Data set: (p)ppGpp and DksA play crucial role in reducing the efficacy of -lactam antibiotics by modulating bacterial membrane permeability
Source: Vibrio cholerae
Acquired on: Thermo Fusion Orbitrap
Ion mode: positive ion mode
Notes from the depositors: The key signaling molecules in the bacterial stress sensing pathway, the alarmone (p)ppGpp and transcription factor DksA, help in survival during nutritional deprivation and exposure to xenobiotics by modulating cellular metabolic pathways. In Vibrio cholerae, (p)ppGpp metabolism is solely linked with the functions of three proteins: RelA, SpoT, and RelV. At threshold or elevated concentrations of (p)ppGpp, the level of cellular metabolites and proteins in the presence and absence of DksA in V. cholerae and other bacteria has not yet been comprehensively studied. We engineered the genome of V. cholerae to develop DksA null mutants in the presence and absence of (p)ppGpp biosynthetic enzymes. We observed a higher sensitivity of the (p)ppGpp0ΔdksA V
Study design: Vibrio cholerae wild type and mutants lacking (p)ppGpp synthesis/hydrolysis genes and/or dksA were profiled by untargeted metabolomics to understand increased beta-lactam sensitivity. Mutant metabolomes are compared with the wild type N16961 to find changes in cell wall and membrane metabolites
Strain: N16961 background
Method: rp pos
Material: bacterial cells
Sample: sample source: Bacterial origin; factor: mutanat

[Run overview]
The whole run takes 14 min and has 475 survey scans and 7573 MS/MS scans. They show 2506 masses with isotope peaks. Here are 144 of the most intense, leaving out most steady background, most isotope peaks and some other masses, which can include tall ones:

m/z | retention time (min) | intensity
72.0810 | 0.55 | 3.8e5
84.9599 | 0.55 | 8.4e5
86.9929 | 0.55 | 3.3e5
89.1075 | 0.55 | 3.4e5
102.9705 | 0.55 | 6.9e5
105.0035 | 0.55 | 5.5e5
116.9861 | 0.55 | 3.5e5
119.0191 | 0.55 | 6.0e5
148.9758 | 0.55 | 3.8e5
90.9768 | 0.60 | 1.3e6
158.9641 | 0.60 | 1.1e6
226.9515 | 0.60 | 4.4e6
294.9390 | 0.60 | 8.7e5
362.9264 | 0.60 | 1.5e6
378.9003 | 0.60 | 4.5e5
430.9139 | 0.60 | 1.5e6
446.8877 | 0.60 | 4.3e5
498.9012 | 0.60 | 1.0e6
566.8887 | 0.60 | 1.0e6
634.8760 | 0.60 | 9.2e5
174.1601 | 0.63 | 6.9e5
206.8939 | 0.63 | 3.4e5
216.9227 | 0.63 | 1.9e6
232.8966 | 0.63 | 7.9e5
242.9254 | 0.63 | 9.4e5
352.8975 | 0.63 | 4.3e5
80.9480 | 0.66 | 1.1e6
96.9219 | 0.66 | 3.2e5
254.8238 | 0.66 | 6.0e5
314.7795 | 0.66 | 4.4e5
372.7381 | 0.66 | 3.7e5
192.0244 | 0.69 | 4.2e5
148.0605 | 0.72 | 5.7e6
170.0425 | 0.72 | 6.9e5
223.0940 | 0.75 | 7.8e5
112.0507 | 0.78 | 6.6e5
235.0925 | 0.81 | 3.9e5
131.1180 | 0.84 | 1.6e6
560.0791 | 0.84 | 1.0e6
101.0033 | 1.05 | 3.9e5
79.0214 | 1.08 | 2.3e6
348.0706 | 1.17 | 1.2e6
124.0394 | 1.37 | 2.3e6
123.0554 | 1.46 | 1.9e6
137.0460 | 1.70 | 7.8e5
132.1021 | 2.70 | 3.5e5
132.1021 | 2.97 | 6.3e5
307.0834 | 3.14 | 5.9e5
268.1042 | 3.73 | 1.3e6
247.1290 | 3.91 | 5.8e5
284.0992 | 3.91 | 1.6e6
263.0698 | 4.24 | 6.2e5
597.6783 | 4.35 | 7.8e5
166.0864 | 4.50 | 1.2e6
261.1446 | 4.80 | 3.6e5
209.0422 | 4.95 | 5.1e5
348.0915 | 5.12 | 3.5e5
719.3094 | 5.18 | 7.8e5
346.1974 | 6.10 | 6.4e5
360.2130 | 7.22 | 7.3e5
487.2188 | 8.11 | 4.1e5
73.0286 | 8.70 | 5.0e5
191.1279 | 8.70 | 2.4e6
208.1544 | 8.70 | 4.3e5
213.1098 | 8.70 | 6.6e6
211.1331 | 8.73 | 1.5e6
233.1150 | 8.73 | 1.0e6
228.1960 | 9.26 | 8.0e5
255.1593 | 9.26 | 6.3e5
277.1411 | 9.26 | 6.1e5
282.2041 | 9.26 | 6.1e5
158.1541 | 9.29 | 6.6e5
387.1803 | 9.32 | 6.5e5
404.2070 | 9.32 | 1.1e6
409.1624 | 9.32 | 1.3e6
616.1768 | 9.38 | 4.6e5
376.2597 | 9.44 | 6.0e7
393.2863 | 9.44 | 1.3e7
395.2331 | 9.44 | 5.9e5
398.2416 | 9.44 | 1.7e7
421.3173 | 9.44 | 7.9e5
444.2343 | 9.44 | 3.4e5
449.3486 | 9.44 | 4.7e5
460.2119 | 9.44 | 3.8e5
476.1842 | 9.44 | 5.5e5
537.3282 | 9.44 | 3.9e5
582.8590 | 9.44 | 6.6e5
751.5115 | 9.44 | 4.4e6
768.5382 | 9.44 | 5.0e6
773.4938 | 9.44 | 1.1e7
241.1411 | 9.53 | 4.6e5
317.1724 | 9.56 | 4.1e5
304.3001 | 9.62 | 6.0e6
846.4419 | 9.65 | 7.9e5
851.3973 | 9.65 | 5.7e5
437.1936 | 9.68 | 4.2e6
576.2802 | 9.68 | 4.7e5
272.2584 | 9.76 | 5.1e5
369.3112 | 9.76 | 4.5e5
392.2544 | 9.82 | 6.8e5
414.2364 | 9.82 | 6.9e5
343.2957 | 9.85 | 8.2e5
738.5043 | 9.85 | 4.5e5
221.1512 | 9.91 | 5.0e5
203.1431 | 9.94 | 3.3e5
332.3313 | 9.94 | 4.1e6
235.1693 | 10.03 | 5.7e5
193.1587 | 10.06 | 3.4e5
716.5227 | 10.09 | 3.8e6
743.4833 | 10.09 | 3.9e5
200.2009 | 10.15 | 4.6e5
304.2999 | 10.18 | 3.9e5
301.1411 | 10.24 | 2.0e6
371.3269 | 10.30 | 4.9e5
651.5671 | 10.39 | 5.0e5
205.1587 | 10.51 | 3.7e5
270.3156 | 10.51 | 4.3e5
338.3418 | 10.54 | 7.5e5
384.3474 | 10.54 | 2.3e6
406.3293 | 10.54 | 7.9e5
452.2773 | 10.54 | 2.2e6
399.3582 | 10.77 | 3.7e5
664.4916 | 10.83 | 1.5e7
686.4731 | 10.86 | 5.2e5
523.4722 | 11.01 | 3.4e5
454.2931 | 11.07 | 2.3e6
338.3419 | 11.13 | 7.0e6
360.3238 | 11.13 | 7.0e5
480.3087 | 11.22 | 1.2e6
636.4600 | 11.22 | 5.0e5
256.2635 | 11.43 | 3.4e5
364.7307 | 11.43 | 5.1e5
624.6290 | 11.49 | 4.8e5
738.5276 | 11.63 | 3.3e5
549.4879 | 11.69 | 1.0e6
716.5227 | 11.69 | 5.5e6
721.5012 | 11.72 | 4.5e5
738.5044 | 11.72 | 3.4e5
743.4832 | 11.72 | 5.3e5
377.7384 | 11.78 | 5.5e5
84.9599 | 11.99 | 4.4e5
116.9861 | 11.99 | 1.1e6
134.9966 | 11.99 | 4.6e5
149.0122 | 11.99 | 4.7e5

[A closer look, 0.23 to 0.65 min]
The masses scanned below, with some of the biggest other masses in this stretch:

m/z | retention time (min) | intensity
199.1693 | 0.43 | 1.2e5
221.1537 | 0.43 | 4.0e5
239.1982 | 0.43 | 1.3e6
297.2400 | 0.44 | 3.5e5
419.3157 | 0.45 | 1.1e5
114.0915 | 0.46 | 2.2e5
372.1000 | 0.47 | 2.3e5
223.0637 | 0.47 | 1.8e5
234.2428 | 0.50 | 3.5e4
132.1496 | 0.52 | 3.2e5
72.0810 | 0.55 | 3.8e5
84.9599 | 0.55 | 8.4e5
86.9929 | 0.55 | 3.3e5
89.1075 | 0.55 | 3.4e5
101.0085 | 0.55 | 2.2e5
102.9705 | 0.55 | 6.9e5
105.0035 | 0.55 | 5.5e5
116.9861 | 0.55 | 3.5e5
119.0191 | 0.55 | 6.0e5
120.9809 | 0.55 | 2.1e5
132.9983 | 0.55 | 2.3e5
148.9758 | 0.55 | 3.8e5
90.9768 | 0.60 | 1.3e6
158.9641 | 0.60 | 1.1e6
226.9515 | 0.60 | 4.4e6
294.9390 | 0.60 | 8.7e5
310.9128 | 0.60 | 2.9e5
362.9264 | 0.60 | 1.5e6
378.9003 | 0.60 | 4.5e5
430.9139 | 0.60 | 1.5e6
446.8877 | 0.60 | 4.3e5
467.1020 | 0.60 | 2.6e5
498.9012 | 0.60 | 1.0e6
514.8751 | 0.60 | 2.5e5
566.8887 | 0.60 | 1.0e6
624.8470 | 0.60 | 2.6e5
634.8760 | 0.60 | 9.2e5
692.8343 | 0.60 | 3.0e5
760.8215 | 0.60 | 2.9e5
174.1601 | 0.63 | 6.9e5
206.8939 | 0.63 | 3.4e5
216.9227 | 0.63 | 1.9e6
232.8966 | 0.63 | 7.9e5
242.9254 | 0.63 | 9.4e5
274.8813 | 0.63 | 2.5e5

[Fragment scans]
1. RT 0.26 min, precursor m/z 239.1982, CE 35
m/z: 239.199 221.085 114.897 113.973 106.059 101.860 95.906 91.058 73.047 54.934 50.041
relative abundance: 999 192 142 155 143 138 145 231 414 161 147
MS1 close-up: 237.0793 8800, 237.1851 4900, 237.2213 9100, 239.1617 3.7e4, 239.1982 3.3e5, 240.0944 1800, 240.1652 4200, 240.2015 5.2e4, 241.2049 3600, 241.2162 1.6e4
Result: Reads as siloxane background ion. A better scan would help confirm this.

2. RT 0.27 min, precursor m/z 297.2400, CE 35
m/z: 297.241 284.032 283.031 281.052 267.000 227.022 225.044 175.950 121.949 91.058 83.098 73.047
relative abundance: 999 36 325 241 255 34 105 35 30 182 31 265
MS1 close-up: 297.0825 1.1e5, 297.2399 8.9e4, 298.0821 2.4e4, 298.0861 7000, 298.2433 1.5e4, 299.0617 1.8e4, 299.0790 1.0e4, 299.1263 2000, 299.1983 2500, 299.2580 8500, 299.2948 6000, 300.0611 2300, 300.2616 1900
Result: The ion is C16H34NaO3+. Another ion of the same compound would help confirm this. Much of the strong signal is not assigned to this ion. The spectrum may be mixed.

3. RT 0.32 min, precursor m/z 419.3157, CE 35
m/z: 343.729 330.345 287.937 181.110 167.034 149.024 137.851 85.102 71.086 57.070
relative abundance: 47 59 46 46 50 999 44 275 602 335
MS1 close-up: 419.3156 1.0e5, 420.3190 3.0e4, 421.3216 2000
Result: Assigned product ions: 149.024 C8H5O3+, 71.086 C5H11+. Ion C26H43O4+; neutral C26H42O4, RDBE 6; structure open.

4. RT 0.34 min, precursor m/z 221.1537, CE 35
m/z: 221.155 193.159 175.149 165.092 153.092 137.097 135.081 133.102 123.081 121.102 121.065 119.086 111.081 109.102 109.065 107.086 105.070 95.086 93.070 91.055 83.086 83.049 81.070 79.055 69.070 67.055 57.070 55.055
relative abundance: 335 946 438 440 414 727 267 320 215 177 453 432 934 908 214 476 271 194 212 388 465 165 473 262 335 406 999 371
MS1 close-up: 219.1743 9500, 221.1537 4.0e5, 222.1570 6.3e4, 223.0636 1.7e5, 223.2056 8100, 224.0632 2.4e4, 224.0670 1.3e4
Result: Peaks explained: 193.159 C13H21O+, 111.081 C7H11O+, 109.102 C8H13+, 57.070 C4H9+. The ion is C14H21O2+.

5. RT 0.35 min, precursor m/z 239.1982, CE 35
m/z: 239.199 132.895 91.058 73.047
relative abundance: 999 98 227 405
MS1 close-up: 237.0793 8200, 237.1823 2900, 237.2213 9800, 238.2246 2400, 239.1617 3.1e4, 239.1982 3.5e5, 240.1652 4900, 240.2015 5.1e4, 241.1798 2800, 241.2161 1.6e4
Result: Reads as siloxane background ion.

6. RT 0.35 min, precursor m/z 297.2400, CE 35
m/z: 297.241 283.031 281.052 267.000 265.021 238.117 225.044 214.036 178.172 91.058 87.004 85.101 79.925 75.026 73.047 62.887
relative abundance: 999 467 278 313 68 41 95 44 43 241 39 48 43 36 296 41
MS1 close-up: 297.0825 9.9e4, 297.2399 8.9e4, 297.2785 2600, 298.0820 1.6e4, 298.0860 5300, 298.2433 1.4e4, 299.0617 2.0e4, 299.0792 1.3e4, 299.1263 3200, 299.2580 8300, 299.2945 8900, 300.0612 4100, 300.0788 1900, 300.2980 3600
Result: The ion is C16H34NaO3+. Another ion of the same compound would help confirm this. Much of the strong signal is not assigned to this ion. The spectrum may be mixed.

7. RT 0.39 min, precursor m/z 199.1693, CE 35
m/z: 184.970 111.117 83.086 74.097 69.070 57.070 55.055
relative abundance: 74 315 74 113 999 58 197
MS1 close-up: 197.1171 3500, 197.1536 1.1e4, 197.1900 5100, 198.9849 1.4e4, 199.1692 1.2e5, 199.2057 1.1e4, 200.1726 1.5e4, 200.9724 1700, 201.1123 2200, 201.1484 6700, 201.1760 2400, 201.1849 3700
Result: Peaks explained: 111.117 C8H15+, 69.070 C5H9+, 55.055 C4H7+. The ion is C12H23O2+.

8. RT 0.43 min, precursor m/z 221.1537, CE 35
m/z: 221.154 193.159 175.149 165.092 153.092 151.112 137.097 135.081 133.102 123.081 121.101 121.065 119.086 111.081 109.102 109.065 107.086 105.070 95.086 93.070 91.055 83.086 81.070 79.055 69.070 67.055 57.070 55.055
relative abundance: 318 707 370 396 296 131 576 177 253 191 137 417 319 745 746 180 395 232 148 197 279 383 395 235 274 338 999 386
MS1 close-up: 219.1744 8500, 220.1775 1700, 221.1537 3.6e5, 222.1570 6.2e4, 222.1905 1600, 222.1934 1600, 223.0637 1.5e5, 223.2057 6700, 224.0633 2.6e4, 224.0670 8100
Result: Assigned ions: 111.081 C7H11O+, 109.102 C8H13+, 57.070 C4H9+. The ion is C14H21O2+.

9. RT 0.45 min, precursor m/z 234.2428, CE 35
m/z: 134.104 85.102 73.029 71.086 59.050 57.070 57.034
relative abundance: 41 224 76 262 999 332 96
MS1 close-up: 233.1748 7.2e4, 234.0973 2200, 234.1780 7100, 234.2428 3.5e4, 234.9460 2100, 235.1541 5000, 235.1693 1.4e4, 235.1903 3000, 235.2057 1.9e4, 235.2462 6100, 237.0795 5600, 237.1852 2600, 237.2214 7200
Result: Fragments: 71.086 C5H11+, 59.050 C3H7O+, 57.070 C4H9+. Likely formula C13H28O2 ([M+NH4]+, ion C13H32NO2+).

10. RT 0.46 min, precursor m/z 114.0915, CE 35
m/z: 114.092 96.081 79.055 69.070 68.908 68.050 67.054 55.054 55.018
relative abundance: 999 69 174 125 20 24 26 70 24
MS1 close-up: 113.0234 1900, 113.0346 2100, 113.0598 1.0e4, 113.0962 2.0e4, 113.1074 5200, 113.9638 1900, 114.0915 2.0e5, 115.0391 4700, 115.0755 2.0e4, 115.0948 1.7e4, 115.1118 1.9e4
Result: Fragment formulas: 79.055 C6H7+, 69.070 C5H9+, 55.054 C4H7+. The ion is C6H12NO+.

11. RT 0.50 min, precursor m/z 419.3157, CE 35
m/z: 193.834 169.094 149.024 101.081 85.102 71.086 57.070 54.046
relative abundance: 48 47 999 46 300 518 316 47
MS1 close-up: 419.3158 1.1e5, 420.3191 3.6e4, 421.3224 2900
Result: Assigned ions: 149.024 C8H5O3+, 71.086 C5H11+, 57.070 C4H9+. Formula only (level 4): C26H42O4, [M+H]+.

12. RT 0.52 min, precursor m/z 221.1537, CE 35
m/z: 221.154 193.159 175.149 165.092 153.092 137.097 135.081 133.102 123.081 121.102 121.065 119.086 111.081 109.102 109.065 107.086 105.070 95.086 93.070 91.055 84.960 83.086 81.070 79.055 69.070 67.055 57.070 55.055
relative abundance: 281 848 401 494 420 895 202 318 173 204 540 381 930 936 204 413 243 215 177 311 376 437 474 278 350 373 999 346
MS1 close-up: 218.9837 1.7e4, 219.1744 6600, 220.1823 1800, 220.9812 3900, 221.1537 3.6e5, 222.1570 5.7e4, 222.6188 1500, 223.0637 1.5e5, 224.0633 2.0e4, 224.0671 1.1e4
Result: Assigned ions: 137.097 C9H13O+, 111.081 C7H11O+, 109.102 C8H13+, 57.070 C4H9+. The ion is C14H21O2+.

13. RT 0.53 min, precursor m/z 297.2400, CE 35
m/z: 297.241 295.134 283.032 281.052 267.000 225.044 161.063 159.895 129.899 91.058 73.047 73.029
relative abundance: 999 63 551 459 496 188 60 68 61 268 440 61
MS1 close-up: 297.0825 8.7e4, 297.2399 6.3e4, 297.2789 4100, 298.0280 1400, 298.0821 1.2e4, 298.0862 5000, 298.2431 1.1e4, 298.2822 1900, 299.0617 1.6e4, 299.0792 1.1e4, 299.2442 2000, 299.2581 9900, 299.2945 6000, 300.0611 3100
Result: The ion is C16H34NaO3+. Another ion of the same compound would help confirm this. Much of the strong signal is not assigned to this ion. The spectrum may be mixed.

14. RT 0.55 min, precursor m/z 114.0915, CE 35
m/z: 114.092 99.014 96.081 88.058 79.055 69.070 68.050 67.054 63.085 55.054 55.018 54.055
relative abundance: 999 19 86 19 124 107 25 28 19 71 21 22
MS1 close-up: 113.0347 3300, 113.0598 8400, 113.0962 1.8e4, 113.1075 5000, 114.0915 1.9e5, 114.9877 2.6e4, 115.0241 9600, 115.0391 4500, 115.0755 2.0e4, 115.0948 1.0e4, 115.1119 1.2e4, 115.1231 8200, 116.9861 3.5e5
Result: Fragments: 96.081 C6H10N+, 79.055 C6H7+, 69.070 C5H9+, 68.050 C4H6N+, 67.054 C5H7+, 55.054 C4H7+. The ion is C6H12NO+.

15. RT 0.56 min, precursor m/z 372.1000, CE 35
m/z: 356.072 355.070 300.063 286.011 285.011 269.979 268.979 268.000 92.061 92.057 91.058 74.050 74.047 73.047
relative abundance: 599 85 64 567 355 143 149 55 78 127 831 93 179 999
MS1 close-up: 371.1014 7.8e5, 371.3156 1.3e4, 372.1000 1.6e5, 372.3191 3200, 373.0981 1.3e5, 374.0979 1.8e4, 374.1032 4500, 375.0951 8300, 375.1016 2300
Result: Reads as metal adduct ion. A better scan would help confirm this.

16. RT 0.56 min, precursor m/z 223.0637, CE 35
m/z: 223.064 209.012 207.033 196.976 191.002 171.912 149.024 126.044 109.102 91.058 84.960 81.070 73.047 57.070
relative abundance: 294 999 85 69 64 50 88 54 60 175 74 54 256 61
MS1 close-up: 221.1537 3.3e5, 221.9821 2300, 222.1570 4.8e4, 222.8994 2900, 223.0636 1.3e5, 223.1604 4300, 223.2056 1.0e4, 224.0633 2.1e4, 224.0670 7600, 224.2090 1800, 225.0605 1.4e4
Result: Reads as metal adduct ion.

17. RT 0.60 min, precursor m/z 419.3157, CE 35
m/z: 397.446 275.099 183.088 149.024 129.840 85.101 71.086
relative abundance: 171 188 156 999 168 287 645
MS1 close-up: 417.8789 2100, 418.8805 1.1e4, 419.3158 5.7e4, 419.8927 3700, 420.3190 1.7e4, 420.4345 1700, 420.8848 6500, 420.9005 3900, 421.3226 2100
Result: Assigned ions: 149.024 C8H5O3+, 85.101 C6H13+, 71.086 C5H11+. Likely Diisononyl phthalate, CC(C)CCCCCCOC(=O)c1ccccc1C(=O)OCCCCCCC(C)C or a close isomer (C26H42O4, [M+H]+).
Possible structures for C26H42O4 [M+H]+ (probability): Diisononyl phthalate, CC(C)CCCCCCOC(=O)c1ccccc1C(=O)OCCCCCCC(C)C (0.40); Bis(3,5,5-trimethylhexyl) phthalate, CC(CCOC(=O)c1ccccc1C(=O)OCCC(C)CC(C)(C)C)CC(C)(C)C (0.09); bis(2,4-dimethylheptyl) benzene-1,2-dicarboxylate, CCCC(C)CC(C)COC(=O)c1ccccc1C(=O)OCC(C)CC(C)CCC (0.05); Dinonyl phthalate, CCCCCCCCCOC(=O)c1ccccc1C(=O)OCCCCCCCCC (0.04); other (0.42)

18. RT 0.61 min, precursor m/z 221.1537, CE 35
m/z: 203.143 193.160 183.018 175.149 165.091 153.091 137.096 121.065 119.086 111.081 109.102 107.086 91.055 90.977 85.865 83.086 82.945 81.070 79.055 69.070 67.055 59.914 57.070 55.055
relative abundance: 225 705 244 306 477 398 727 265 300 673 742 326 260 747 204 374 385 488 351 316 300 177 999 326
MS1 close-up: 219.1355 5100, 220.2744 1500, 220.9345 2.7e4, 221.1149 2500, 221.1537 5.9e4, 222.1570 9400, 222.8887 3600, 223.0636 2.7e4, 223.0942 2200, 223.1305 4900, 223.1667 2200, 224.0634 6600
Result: The ion is C14H21O2+.

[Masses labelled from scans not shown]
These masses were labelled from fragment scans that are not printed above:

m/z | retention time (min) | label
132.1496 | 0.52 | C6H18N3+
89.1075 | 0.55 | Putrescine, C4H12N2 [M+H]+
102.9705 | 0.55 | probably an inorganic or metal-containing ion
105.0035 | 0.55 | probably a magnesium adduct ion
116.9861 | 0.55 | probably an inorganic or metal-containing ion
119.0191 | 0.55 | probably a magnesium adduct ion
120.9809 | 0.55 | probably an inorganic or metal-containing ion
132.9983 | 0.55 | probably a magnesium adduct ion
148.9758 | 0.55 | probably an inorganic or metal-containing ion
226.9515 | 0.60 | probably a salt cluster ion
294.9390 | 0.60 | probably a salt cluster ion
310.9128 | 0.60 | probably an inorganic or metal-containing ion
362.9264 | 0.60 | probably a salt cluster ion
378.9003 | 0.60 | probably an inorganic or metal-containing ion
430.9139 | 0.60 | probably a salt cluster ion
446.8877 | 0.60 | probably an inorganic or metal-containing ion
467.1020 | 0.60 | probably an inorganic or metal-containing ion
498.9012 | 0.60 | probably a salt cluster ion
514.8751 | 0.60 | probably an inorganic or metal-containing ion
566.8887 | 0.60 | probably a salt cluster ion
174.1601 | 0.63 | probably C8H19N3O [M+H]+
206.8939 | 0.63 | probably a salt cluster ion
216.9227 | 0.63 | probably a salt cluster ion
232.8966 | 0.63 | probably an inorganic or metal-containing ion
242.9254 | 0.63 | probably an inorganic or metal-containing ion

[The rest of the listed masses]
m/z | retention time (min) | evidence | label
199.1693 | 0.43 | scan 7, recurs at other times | C12H23O2+ (perhaps background, or a peak's tail)
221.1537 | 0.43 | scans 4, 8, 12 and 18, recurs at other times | C14H21O2+ (perhaps background, or a peak's tail)
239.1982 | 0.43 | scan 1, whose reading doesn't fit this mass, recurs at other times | unknown (perhaps background, or a peak's tail)
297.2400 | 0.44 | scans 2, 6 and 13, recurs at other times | probably C16H34NaO3+ (the spectrum may be mixed) (perhaps background, or a peak's tail)
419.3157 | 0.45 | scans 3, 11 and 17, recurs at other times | likely Diisononyl phthalate or an isomer, C26H42O4 [M+H]+, usually a lab contaminant (perhaps background, or a peak's tail)
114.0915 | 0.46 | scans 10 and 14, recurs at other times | C6H12NO+ (perhaps background, or a peak's tail)
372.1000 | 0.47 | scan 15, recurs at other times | probably a metal adduct ion (perhaps background, or a peak's tail)
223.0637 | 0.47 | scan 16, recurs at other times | probably a metal adduct ion (perhaps background, or a peak's tail)
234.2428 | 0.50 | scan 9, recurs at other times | probably C13H28O2 [M+NH4]+ (perhaps background, or a peak's tail)
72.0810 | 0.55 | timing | probably [M+H-NH3]+ of the molecule that gives 89.1075 (Putrescine)
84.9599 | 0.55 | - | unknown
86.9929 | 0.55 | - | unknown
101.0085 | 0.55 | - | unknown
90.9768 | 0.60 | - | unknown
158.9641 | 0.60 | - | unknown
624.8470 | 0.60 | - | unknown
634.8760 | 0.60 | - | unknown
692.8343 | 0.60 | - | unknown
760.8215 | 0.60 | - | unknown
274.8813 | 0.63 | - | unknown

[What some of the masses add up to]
- At 0.55 min, 2 masses probably come from one molecule, Putrescine (C4H12N2): 89.1075 [M+H]+ and 72.0810 [M+H-NH3]+.